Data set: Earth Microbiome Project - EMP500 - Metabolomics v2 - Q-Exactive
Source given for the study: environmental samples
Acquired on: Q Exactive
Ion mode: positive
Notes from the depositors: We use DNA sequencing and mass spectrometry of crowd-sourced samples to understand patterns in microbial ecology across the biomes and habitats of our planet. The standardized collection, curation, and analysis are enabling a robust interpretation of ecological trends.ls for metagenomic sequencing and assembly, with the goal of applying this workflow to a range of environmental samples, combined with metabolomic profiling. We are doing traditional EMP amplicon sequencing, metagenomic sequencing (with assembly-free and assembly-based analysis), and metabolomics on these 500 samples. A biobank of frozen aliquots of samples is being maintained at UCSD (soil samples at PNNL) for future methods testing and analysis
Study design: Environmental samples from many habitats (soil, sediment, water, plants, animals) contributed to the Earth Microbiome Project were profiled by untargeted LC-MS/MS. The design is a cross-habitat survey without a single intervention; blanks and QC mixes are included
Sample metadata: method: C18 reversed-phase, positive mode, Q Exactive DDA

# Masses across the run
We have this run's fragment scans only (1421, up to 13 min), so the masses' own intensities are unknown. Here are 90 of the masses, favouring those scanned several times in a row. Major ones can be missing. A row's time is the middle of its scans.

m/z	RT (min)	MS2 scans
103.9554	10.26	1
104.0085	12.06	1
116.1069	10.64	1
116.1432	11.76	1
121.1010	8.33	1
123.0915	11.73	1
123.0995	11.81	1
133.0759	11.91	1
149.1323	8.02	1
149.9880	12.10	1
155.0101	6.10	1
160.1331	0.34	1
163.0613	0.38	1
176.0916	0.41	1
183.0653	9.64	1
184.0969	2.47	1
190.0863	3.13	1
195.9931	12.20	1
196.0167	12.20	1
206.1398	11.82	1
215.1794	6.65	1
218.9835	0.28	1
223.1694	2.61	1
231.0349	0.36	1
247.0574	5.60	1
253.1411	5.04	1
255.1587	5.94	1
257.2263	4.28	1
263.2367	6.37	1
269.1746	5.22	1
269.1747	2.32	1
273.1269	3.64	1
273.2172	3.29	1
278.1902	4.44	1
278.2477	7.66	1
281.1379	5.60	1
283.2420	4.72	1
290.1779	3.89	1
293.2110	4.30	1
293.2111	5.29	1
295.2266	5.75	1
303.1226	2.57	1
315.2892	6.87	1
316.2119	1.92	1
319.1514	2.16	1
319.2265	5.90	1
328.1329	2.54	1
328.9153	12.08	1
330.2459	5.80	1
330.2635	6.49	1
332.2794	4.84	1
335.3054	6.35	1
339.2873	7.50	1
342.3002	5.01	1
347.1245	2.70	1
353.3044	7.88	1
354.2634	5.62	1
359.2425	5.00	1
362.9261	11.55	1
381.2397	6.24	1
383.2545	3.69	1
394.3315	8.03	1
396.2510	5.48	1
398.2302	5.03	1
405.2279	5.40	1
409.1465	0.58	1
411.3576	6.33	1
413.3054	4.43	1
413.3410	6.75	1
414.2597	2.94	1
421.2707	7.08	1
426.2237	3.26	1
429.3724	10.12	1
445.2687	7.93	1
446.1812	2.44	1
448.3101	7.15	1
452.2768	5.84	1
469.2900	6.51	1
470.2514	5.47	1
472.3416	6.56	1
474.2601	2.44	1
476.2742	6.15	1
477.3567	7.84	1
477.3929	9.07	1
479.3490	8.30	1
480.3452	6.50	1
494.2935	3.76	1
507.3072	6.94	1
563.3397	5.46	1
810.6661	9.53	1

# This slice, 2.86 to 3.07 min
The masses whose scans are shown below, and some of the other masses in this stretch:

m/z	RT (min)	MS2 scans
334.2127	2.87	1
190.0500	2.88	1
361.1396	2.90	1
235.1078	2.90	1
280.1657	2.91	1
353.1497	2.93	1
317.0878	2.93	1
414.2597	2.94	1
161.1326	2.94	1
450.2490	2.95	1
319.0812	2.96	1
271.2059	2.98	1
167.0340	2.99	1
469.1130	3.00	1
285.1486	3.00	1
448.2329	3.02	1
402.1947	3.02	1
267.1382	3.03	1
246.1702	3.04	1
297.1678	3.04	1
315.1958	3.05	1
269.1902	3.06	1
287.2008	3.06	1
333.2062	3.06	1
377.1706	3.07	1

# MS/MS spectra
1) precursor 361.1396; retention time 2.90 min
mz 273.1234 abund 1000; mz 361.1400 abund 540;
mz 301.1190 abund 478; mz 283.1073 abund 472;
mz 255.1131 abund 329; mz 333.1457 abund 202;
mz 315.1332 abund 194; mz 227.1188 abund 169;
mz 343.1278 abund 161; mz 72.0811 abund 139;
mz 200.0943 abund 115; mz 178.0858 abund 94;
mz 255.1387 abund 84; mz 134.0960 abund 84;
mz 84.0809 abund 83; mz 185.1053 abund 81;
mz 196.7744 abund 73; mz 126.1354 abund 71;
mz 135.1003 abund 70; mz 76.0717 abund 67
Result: C18H21N2O6+; most likely C18H20N2O6 as [M+H]+. No structure assigned. Confidence 0.94.
Peaks:
- m/z 361.1400 C18H21N2O6+ (precursor)
- m/z 343.1278 C18H19N2O5+ loss of H2O
- m/z 315.1332 C17H19N2O4+ loss of CH2O2
- m/z 301.1190 C16H17N2O4+ loss of C2H4O2
- m/z 283.1073 C16H15N2O3+ loss of C2H6O3
- m/z 273.1234 C15H17N2O3+ loss of C3H4O3
- m/z 255.1387 C17H19O2+
- m/z 255.1131 C15H15N2O2+
- m/z 227.1188 C14H15N2O+
- m/z 200.0943 C12H12N2O+•
- m/z 178.0858 C10H12NO2+
- m/z 134.0960 C9H12N+
- m/z 84.0809 C5H10N+
- m/z 72.0811 C4H10N+
Possible structures for C18H20N2O6 [M+H]+ (probability):
- CC1=C(CCC(=O)O)C(=Cc2[nH]c(C=O)c(C)c2CCC(=O)O)NC1=O (in silico): 0.09
- Cc1c(-c2[nH]c(C=O)c(CCC(=O)O)c2C)[nH]c(C=O)c1CCC(=O)O (in silico): 0.03
- Cc1c(C=O)[nH]c(-c2[nH]c(C=O)c(C)c2CCC(=O)O)c1CCC(=O)O (in silico): 0.03
- not listed: 0.85

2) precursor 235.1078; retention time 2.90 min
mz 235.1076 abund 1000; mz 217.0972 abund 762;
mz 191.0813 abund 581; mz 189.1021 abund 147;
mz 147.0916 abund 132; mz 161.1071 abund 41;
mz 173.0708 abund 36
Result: Composition C12H15N2O3+; not identified further. Confidence 1.00.
Peaks:
- m/z 235.1076 C12H15N2O3+ (precursor)
- m/z 217.0972 C12H13N2O2+ loss of H2O
- m/z 191.0813 C10H11N2O2+ loss of C2H4O
- m/z 189.1021 C11H13N2O+ loss of CH2O2
- m/z 173.0708 C10H9N2O+ loss of C2H6O2
- m/z 161.1071 C10H13N2+ loss of C2H2O3
- m/z 147.0916 C9H11N2+ loss of C3H4O3

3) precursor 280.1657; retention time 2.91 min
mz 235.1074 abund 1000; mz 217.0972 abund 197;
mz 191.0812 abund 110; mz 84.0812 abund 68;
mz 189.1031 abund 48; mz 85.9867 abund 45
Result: Best ion formula, uncertain: C14H22N3O3+. Confidence 0.60.
Peaks:
- m/z 235.1074 C12H15N2O3+ loss of C2H7N
- m/z 217.0972 C12H13N2O2+
- m/z 191.0812 C10H11N2O2+ loss of C4H11NO
- m/z 189.1031 C11H13N2O+ loss of C3H9NO2
- m/z 85.9867 C2NO3+
- m/z 84.0812 C5H10N+

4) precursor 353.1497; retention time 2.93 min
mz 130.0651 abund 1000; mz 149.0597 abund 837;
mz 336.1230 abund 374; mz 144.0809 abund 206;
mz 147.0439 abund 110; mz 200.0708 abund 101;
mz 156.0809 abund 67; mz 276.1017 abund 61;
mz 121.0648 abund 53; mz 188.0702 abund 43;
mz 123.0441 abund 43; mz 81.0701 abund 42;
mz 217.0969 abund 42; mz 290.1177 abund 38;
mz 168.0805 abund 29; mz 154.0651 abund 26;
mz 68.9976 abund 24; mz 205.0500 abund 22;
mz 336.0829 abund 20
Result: Level 3: related to the [M+H]+ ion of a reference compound, O=C(O)C(Cc1c[nH]c2ccccc12)NCC=Cc1ccccc1, with +O2 (+31.9898 Da). Likely C20H20N2O4, observed as [M+H]+. Probably two more oxygens; the site is not known. The formula is firmer than the structure.
Peaks:
- m/z 336.1230 C20H18NO4+ loss of NH3
- m/z 290.1177 C19H16NO2+ loss of CH5NO2
- m/z 276.1017 C18H14NO2+ loss of C2H7NO2
- m/z 217.0969 C12H13N2O2+
- m/z 200.0708 C12H10NO2+
- m/z 188.0702 C11H10NO2+
- m/z 168.0805 C12H10N+
- m/z 156.0809 C11H10N+
- m/z 149.0597 C9H9O2+
- m/z 147.0439 C9H7O2+
- m/z 144.0809 C10H10N+
- m/z 130.0651 C9H8N+
- m/z 123.0441 C7H7O2+

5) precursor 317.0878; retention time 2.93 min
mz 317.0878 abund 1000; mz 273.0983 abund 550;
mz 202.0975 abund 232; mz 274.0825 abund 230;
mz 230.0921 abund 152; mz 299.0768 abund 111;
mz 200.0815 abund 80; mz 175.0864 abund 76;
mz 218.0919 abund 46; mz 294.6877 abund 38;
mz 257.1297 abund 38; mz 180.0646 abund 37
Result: C14H13N4O5+; most likely C14H12N4O5 as [M+H]+. No structure assigned. Confidence 0.87.
Peaks:
- m/z 317.0878 C14H13N4O5+ (precursor)
- m/z 299.0768 C14H11N4O4+ loss of H2O
- m/z 274.0825 C13H12N3O4+ loss of HNCO
- m/z 273.0983 C13H13N4O3+ loss of CO2
- m/z 230.0921 C12H12N3O2+ loss of C2HNO3
- m/z 218.0919 C11H12N3O2+ loss of C3HNO3
- m/z 202.0975 C11H12N3O+
- m/z 200.0815 C11H10N3O+
- m/z 180.0646 C9H10NO3+
- m/z 175.0864 C10H11N2O+
Possible structures for C14H12N4O5 [M+H]+ (probability):
- Cn1c(=O)n(C)c2cc(-n3cc(C(=O)O)c(=O)[nH]c3=O)ccc21: 0.10
- not listed: 0.90

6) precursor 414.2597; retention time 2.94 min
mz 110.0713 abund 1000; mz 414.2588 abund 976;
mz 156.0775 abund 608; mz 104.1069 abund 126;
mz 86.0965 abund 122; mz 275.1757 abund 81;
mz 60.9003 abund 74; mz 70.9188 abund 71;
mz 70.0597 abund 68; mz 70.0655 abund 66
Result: Best ion formula, uncertain: C20H36N3O6+. Another ion of the same compound would help confirm this. Confidence 0.81.
Peaks:
- m/z 414.2588 C20H36N3O6+ (precursor)
- m/z 156.0775 C6H10N3O2+
- m/z 110.0713 C5H8N3+
- m/z 104.1069 C5H14NO+
- m/z 86.0965 C5H12N+
- m/z 70.0655 C4H8N+

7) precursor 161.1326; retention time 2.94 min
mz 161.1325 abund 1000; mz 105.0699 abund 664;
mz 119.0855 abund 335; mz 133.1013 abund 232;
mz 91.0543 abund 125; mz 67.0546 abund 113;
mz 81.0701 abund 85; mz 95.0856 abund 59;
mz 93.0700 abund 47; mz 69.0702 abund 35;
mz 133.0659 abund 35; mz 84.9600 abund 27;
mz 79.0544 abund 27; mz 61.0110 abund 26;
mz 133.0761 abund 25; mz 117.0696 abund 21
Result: Composition C12H17+; not identified further. Confidence 0.99.
Peaks:
- m/z 161.1325 C12H17+ (precursor)
- m/z 133.1013 C10H13+ loss of C2H4
- m/z 119.0855 C9H11+ loss of C3H6
- m/z 105.0699 C8H9+ loss of C4H8
- m/z 95.0856 C7H11+ loss of C5H6
- m/z 93.0700 C7H9+ loss of C5H8
- m/z 91.0543 C7H7+ loss of C5H10
- m/z 81.0701 C6H9+ loss of C6H8
- m/z 79.0544 C6H7+ loss of C6H10
- m/z 69.0702 C5H9+ loss of C7H8
- m/z 67.0546 C5H7+ loss of C7H10

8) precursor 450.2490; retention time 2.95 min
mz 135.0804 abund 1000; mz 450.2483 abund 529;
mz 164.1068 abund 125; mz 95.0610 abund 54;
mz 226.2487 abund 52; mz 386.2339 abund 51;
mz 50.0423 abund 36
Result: By mass alone: 164.1068 C10H14NO+, 135.0804 C9H11O+. Formula: undetermined. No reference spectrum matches.

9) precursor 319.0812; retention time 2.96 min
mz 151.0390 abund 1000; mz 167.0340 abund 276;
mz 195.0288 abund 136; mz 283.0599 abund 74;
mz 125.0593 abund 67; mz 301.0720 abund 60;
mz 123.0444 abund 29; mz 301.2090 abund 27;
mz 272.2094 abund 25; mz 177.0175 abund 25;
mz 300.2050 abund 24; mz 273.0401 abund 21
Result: C16H15O7+; most likely C16H14O7 as [M+H]+. No structure assigned. Confidence 0.98.
Peaks:
- m/z 283.0599 C16H11O5+ loss of 2 H2O
- m/z 195.0288 C9H7O5+
- m/z 167.0340 C8H7O4+
- m/z 151.0390 C8H7O3+
- m/z 125.0593 C7H9O2+
Possible structures for C16H14O7 [M+H]+ (probability):
- Octoketide 4b, Cc1cc(O)cc2c1C(=O)CC(O)(Cc1cc(=O)cc(O)o1)O2: 0.10
- not listed: 0.90

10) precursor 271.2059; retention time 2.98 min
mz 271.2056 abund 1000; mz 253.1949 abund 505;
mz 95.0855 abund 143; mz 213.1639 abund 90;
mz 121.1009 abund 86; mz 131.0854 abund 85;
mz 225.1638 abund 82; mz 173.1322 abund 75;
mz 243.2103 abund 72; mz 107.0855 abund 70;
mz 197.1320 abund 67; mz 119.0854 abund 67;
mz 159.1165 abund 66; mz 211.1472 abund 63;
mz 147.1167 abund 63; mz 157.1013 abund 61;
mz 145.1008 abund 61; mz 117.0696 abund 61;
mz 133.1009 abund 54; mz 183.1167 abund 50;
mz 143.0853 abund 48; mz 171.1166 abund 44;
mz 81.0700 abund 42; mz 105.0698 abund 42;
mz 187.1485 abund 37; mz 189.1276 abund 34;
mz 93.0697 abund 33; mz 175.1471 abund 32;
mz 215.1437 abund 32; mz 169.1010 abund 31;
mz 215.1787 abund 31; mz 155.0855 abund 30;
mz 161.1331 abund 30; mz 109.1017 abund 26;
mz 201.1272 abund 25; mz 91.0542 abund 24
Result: Composition C19H27O+; not identified further. Confidence 1.00.
Peaks:
- m/z 271.2056 C19H27O+ (precursor)
- m/z 253.1949 C19H25+ loss of H2O
- m/z 243.2103 C18H27+ loss of CO
- m/z 225.1638 C17H21+ loss of C2H6O
- m/z 215.1787 C16H23+ loss of C3H4O
- m/z 215.1437 C15H19O+ loss of C4H8
- m/z 213.1639 C16H21+ loss of C3H6O
- m/z 211.1472 C16H19+ loss of C3H8O
- m/z 201.1272 C14H17O+ loss of C5H10
- m/z 197.1320 C15H17+ loss of C4H10O
- m/z 189.1276 C13H17O+ loss of C6H10
- m/z 187.1485 C14H19+ loss of C5H8O
- m/z 183.1167 C14H15+ loss of C5H12O
- m/z 175.1471 C13H19+ loss of C6H8O
- m/z 173.1322 C13H17+ loss of C6H10O
- m/z 171.1166 C13H15+
- m/z 169.1010 C13H13+
- m/z 161.1331 C12H17+
- m/z 159.1165 C12H15+
- m/z 157.1013 C12H13+
- m/z 155.0855 C12H11+
- m/z 147.1167 C11H15+
- m/z 145.1008 C11H13+
- m/z 143.0853 C11H11+
- m/z 133.1009 C10H13+
- m/z 131.0854 C10H11+
- m/z 121.1009 C9H13+
- m/z 119.0854 C9H11+
- m/z 117.0696 C9H9+
- m/z 109.1017 C8H13+
- m/z 107.0855 C8H11+
- m/z 105.0698 C8H9+
- m/z 95.0855 C7H11+
- m/z 93.0697 C7H9+
- m/z 91.0542 C7H7+
- m/z 81.0700 C6H9+

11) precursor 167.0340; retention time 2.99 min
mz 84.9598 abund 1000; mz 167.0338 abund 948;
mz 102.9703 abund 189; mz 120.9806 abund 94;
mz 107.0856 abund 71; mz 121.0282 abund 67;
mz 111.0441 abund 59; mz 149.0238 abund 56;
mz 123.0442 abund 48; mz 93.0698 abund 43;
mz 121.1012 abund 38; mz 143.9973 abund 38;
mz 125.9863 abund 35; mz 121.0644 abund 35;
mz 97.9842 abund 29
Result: Likely calcium adduct ion: CaC3H10N3ONa+. Confidence 0.67.

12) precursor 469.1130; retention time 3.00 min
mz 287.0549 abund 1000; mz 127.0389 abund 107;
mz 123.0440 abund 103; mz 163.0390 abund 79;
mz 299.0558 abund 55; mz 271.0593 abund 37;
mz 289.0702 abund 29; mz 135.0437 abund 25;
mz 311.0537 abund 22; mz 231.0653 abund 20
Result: Composition C24H21O10+; not identified further. This scan alone may not settle the call. Confidence 0.91.
Peaks:
- m/z 299.0558 C16H11O6+
- m/z 287.0549 C15H11O6+
- m/z 163.0390 C9H7O3+
- m/z 127.0389 C6H7O3+
- m/z 123.0440 C7H7O2+

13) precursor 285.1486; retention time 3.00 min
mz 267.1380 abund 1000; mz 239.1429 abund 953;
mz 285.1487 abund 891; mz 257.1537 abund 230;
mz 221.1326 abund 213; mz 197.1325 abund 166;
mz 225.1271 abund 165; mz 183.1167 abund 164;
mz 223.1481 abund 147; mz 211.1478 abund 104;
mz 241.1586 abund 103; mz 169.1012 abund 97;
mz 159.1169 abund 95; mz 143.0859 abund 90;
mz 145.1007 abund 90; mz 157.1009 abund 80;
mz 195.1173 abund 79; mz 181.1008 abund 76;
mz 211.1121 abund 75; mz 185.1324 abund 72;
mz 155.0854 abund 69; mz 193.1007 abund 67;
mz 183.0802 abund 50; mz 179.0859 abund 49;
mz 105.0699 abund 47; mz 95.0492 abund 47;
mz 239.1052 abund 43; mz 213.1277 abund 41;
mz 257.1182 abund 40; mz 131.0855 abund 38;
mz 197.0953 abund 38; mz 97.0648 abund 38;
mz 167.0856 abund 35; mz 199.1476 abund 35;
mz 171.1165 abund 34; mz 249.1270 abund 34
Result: Composition C18H21O3+; not identified further. Confidence 1.00.
Peaks:
- m/z 285.1487 C18H21O3+ (precursor)
- m/z 267.1380 C18H19O2+ loss of H2O
- m/z 257.1537 C17H21O2+ loss of CO
- m/z 241.1586 C17H21O+ loss of CO2
- m/z 239.1429 C17H19O+ loss of CH2O2
- m/z 225.1271 C16H17O+ loss of C2H4O2
- m/z 223.1481 C17H19+ loss of CH2O3
- m/z 221.1326 C17H17+ loss of CH2O2 + H2O
- m/z 213.1277 C15H17O+ loss of C3H4O2
- m/z 211.1478 C16H19+ loss of C2H2O3
- m/z 211.1121 C15H15O+ loss of C3H6O2
- m/z 197.1325 C15H17+ loss of C3H4O3
- m/z 195.1173 C15H15+ loss of C3H6O3
- m/z 193.1007 C15H13+ loss of C3H8O3
- m/z 185.1324 C14H17+
- m/z 183.1167 C14H15+
- m/z 183.0802 C13H11O+
- m/z 181.1008 C14H13+
- m/z 179.0859 C14H11+
- m/z 169.1012 C13H13+
- m/z 159.1169 C12H15+
- m/z 157.1009 C12H13+
- m/z 155.0854 C12H11+
- m/z 145.1007 C11H13+
- m/z 143.0859 C11H11+
- m/z 105.0699 C8H9+
- m/z 95.0492 C6H7O+

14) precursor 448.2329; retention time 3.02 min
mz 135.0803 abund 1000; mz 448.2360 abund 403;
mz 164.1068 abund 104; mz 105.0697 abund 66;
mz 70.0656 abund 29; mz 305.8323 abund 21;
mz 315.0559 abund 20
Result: Tentative formulas, best first: C24H34NO7+, score 0.85. Under C24H34NO7+: fragments: 164.1068 C10H14NO+, 135.0803 C9H11O+, 105.0697 C8H9+. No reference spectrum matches.

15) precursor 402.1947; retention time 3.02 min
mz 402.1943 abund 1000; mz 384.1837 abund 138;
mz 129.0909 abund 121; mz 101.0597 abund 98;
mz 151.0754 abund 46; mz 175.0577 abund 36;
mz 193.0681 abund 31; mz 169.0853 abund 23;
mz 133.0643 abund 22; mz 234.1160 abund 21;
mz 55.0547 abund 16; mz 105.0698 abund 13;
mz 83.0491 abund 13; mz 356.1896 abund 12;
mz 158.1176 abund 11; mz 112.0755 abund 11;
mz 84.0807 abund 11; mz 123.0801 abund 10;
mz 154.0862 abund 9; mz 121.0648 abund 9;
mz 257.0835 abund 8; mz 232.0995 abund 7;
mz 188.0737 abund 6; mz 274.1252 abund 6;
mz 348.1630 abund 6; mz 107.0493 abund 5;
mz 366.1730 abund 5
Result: C19H32NO6S+; most likely C19H31NO6S as [M+H]+. No structure assigned. Confidence 0.78.
Peaks:
- m/z 402.1943 C19H32NO6S+ (precursor)
- m/z 384.1837 C19H30NO5S+ loss of H2O
- m/z 356.1896 C18H30NO4S+ loss of CH2O2
- m/z 274.1252 C16H20NOS+
- m/z 257.0835 C12H17O4S+
- m/z 234.1160 C10H20NO3S+
- m/z 232.0995 C10H18NO3S+
- m/z 193.0681 C11H13OS+
- m/z 188.0737 C8H14NO2S+
- m/z 175.0577 C11H11S+
- m/z 169.0853 C9H13O3+
- m/z 158.1176 C8H16NO2+
- m/z 154.0862 C8H12NO2+
- m/z 151.0754 C9H11O2+
- m/z 133.0643 C9H9O+
- m/z 129.0909 C7H13O2+
- m/z 123.0801 C8H11O+
- m/z 121.0648 C8H9O+
- m/z 112.0755 C6H10NO+
- m/z 105.0698 C8H9+
- m/z 101.0597 C5H9O2+
- m/z 84.0807 C5H10N+
- m/z 83.0491 C5H7O+
- m/z 55.0547 C4H7+

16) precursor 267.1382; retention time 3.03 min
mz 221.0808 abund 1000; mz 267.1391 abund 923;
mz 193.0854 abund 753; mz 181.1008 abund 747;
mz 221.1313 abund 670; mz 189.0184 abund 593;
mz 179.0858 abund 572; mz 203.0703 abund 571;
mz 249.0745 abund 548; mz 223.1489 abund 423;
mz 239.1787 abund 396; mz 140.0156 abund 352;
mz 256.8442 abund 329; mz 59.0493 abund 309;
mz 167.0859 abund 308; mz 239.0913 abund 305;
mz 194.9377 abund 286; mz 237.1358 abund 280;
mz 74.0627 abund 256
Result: Composition C18H19O2+; not identified further. This scan alone may not settle the call.

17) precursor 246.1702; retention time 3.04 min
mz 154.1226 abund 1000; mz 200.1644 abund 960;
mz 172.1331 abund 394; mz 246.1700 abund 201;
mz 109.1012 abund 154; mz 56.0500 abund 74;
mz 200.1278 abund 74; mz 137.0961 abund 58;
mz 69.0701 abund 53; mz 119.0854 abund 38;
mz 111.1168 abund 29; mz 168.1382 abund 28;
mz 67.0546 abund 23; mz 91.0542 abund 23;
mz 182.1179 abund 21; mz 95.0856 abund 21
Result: Composition C12H24NO4+; not identified further. Confidence 1.00.
Peaks:
- m/z 246.1700 C12H24NO4+ (precursor)
- m/z 200.1644 C11H22NO2+ loss of CH2O2
- m/z 200.1278 C10H18NO3+ loss of C2H6O
- m/z 172.1331 C9H18NO2+ loss of C3H6O2
- m/z 154.1226 C9H16NO+ loss of C3H8O3
- m/z 137.0961 C9H13O+
- m/z 109.1012 C8H13+
- m/z 69.0701 C5H9+
- m/z 56.0500 C3H6N+

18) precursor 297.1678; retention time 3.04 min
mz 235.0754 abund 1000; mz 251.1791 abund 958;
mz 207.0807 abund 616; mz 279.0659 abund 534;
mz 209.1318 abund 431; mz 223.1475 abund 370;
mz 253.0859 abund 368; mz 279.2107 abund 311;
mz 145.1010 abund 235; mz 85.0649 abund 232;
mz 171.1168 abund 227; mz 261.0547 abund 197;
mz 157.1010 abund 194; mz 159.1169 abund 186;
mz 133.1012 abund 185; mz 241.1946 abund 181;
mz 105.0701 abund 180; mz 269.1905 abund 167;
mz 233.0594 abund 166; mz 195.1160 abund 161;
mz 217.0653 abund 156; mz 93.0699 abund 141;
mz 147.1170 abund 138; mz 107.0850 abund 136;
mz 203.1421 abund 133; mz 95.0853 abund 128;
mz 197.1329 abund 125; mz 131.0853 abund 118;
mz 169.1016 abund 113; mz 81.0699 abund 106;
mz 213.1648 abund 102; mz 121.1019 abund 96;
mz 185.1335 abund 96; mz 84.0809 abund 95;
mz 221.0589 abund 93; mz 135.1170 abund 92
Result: By mass alone: 171.1168 C13H15+, 169.1016 C13H13+, 159.1169 C12H15+, 157.1010 C12H13+, 147.1170 C11H15+, 145.1010 C11H13+, 135.1170 C10H15+, 133.1012 C10H13+, 131.0853 C10H11+, 107.0850 C8H11+, 105.0701 C8H9+, 95.0853 C7H11+, 93.0699 C7H9+, 85.0649 C5H9O+, 84.0809 C5H10N+, 81.0699 C6H9+. Formula: undetermined. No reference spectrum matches.

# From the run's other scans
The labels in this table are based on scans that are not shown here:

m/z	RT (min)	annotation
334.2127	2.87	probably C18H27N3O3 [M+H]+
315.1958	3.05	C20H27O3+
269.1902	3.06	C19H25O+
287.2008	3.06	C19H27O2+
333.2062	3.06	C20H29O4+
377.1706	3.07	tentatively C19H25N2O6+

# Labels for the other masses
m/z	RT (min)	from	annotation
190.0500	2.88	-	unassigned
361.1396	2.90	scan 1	probably C18H20N2O6 [M+H]+
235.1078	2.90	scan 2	C12H15N2O3+
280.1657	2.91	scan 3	tentatively C14H22N3O3+
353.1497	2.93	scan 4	probably C20H20N2O4 [M+H]+
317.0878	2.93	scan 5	probably C14H12N4O5 [M+H]+
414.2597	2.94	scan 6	tentatively C20H36N3O6+
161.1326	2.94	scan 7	C12H17+
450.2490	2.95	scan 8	unassigned
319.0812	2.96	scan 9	probably C16H14O7 [M+H]+
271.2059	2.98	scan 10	C19H27O+
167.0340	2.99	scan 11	probably a calcium adduct ion
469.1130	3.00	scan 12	probably C24H21O10+
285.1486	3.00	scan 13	C18H21O3+
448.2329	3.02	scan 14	unassigned
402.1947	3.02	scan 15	probably C19H31NO6S [M+H]+
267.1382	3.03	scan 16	probably C18H19O2+
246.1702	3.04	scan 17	C12H24NO4+
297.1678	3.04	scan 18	unassigned